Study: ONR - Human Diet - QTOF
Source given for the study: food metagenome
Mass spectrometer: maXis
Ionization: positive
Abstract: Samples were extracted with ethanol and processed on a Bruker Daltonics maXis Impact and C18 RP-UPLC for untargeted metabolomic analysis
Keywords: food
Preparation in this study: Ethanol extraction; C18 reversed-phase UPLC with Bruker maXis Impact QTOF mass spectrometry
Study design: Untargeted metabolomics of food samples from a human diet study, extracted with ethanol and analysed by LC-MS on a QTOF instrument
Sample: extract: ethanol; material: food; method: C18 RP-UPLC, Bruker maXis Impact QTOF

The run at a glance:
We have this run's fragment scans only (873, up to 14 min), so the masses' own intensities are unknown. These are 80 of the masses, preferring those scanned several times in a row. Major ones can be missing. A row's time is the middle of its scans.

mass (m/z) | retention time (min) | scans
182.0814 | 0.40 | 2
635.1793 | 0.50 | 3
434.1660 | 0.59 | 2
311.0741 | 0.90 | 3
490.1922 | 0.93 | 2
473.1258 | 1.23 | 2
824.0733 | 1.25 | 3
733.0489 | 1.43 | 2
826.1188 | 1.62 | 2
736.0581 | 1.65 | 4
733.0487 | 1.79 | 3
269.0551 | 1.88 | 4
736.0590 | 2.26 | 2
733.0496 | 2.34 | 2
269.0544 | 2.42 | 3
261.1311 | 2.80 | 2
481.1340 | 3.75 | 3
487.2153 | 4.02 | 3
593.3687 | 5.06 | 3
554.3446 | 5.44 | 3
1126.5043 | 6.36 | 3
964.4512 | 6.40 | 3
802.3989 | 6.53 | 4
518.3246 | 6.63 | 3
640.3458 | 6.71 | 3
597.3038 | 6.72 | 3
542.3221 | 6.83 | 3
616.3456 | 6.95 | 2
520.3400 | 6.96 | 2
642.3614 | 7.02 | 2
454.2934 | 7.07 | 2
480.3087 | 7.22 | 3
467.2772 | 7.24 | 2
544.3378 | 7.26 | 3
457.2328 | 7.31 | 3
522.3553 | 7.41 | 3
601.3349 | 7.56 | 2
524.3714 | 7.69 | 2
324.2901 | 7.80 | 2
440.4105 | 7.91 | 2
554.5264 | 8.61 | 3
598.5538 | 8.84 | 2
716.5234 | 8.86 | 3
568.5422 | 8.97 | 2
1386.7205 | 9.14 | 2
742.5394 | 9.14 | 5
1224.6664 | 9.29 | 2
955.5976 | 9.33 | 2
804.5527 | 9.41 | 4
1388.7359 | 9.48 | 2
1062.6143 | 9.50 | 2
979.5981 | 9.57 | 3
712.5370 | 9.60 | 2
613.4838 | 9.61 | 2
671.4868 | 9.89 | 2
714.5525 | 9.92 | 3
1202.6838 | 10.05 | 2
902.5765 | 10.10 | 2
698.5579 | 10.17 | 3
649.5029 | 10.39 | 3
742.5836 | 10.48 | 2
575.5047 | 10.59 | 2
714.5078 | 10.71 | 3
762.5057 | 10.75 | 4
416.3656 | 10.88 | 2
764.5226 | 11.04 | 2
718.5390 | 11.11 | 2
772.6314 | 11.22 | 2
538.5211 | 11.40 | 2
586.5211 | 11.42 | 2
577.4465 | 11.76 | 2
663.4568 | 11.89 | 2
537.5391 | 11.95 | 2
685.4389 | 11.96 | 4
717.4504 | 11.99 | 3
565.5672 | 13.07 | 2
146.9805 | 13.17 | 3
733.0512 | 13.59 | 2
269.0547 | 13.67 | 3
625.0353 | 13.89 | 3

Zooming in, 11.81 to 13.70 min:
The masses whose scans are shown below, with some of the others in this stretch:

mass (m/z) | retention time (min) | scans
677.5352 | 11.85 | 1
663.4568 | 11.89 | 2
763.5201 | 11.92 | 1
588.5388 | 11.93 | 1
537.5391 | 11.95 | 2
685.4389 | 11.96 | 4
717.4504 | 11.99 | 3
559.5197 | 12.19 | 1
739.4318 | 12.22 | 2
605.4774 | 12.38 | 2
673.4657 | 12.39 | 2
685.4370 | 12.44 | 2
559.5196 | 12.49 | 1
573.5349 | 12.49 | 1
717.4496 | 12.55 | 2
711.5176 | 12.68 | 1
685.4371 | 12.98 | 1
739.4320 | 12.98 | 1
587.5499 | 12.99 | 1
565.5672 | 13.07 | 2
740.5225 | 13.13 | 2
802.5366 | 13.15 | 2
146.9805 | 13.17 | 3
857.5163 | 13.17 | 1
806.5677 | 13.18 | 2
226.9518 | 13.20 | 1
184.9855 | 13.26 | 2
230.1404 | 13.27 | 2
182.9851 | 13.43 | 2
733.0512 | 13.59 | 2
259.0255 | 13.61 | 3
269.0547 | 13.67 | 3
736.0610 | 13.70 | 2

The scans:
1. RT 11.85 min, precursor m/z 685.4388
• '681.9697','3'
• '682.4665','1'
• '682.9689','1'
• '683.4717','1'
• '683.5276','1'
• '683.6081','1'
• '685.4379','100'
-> Tentative composition C42H63NaO4P+. Another ion of the same compound would help confirm this.

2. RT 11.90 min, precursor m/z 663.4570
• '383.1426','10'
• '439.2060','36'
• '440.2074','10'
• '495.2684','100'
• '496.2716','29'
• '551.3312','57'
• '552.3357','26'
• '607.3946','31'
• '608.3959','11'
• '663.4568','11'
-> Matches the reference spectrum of Tris(2,4-di-tert-butylphenyl)phosphate. Formula C42H63O4P, ion [M+H]+, structure CC(C)(C)c1ccc(OP(=O)(Oc2ccc(C(C)(C)C)cc2C(C)(C)C)Oc2ccc(C(C)(C)C)cc2C(C)(C)C)c(C(C)(C)C)c1.
Assigned peaks:
m/z 663.4568 C42H64O4P+ precursor
m/z 607.3946 C38H56O4P+ (C4H8 lost)
m/z 551.3312 C34H48O4P+
m/z 495.2684 C30H40O4P+
m/z 439.2060 C26H32O4P+
m/z 383.1426 C22H24O4P+

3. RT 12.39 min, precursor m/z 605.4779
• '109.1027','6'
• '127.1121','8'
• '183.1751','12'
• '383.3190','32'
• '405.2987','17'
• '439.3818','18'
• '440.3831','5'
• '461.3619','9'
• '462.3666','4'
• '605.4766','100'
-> Composition C35H66NaO6+; not identified further.

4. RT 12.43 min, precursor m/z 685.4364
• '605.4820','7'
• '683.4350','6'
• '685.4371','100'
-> Likely siloxane background ion. This scan alone may not settle the call. Confidence 0.93.

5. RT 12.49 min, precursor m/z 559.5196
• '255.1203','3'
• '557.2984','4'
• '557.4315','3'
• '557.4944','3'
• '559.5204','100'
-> Tentative composition C36H67N2O2+. This scan alone may not settle the call.

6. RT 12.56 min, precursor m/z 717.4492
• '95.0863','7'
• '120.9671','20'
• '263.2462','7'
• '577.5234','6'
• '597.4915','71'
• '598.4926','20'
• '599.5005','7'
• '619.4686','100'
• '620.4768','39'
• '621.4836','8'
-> Composition C39H67NaO8P+; not identified further.

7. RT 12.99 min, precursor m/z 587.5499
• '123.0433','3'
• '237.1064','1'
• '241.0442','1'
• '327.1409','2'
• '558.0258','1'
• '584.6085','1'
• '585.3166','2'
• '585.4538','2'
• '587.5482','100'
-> Composition C36H72N2NaO2+; not identified further. Another ion of the same compound would help confirm this.

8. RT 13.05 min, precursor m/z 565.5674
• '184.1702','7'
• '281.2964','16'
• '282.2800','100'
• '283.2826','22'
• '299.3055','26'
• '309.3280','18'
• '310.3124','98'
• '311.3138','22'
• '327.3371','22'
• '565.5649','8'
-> Tentatively N-[2-(hexadecanoylamino)ethyl]octadecanamide, CCCCCCCCCCCCCCCCCC(=O)NCCNC(=O)CCCCCCCCCCCCCCC or a related isomer (C36H72N2O2, [M+H]+). Confidence 0.52.
Structure candidates for C36H72N2O2 [M+H]+, most likely first:
N-[2-(hexadecanoylamino)ethyl]octadecanamide, CCCCCCCCCCCCCCCCCC(=O)NCCNC(=O)CCCCCCCCCCCCCCC (0.43)
none of these (0.57)
Assigned peaks:
m/z 565.5649 C36H73N2O2+ precursor
m/z 327.3371 C20H43N2O+
m/z 310.3124 C20H40NO+
m/z 309.3280 C20H41N2+
m/z 282.2800 C18H36NO+
m/z 281.2964 C18H37N2+
m/z 184.1702 C11H22NO+

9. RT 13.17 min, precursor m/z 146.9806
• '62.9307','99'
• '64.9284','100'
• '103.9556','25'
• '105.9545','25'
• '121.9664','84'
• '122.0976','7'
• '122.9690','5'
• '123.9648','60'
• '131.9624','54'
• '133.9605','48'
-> Likely inorganic or metal-containing ion. Confidence 0.80.

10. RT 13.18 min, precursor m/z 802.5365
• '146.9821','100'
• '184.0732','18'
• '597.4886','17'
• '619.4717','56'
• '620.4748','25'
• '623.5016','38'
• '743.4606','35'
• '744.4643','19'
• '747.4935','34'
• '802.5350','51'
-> Likely formula C44H78NO8P ([M+Na]+, ion C44H78NNaO8P+). This scan alone may not settle the call. Confidence 0.90.
Assigned peaks:
m/z 802.5350 C44H78NNaO8P+ precursor
m/z 146.9821 C2H5NaO4P+

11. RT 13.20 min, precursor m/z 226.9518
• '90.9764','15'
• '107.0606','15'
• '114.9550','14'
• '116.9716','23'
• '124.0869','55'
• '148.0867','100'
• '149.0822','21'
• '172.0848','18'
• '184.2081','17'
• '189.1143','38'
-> Likely salt cluster ion. This scan alone may not settle the call. Confidence 0.78.

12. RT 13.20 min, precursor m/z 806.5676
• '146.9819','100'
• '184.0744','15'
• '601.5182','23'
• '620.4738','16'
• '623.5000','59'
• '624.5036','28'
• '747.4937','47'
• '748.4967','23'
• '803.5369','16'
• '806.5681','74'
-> Tentative composition C44H82NNaO8P+. Confidence 0.74. Class: Glycerophospholipids.
Assigned peaks:
m/z 806.5681 C44H82NNaO8P+ precursor
m/z 601.5182 C37H70NaO4+
m/z 146.9819 C2H5NaO4P+

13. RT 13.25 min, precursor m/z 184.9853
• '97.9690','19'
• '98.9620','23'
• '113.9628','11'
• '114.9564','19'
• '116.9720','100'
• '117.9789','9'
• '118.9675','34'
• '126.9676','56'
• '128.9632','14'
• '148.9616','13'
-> Likely inorganic or metal-containing ion. Confidence 0.80.

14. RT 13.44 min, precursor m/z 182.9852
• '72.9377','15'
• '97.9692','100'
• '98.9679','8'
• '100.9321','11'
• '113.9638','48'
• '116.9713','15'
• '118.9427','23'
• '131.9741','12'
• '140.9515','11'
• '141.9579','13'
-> Likely inorganic or metal-containing ion. Confidence 0.80.

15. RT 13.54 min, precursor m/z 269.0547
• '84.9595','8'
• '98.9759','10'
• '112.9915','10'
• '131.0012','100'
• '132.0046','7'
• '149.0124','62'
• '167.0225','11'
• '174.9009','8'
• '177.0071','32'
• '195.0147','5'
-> Likely metal adduct ion. Confidence 0.70.

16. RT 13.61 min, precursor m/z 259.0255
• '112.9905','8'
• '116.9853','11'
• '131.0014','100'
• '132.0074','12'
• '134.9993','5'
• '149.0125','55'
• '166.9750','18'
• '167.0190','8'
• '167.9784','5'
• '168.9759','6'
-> Likely metal adduct ion. Confidence 0.82.

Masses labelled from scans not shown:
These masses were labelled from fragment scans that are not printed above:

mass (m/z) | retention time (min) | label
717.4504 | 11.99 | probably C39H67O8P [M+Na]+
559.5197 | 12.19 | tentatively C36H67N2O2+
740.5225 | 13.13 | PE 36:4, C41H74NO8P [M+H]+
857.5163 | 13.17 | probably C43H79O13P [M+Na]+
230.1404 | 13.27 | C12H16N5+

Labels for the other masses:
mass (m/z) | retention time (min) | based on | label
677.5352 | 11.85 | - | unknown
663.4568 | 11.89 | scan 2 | putatively Tris(2,4-di-tert-butylphenyl)phosphate, C42H63O4P [M+H]+, usually a lab contaminant
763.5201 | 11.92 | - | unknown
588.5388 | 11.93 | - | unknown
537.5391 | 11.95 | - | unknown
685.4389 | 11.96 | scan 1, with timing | probably [M+Na]+ of the molecule that gives 663.4568 (putatively Tris(2,4-di-tert-butylphenyl)phosphate), usually a lab contaminant
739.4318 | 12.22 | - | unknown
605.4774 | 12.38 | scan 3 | probably C35H66NaO6+
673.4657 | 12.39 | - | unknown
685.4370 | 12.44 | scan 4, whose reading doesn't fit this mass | unknown
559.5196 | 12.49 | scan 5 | tentatively C36H67N2O2+
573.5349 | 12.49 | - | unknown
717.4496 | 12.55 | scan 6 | probably C39H67NaO8P+
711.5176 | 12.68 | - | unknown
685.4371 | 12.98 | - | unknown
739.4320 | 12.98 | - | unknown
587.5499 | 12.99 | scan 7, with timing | probably [M+Na]+ of the molecule that gives 565.5672 (tentatively N-[2-(hexadecanoylamino)ethyl]octadecanamide or an isomer), usually a lab contaminant
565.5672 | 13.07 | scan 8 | tentatively N-[2-(hexadecanoylamino)ethyl]octadecanamide or an isomer, C36H72N2O2 [M+H]+, usually a lab contaminant
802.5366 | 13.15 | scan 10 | probably C44H78NO8P [M+Na]+
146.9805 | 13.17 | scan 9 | probably an inorganic or metal-containing ion
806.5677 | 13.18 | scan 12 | tentatively C44H82NNaO8P+
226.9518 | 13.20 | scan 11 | probably a salt cluster ion
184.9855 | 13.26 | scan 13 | probably an inorganic or metal-containing ion
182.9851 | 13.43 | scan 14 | probably an inorganic or metal-containing ion
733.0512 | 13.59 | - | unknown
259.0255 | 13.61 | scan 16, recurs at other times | probably a metal adduct ion (perhaps background, or a peak's tail)
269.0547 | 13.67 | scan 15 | probably a metal adduct ion
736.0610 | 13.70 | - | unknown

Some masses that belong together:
- At 11.89 min, 2 masses probably come from one molecule, putatively Tris(2,4-di-tert-butylphenyl)phosphate (C42H63O4P), usually a lab contaminant: 663.4568 [M+H]+ and 685.4389 [M+Na]+.
- At 13.07 min, 2 masses probably come from one molecule, tentatively N-[2-(hexadecanoylamino)ethyl]octadecanamide or an isomer (C36H72N2O2), usually a lab contaminant: 565.5672 [M+H]+ and 587.5499 [M+Na]+.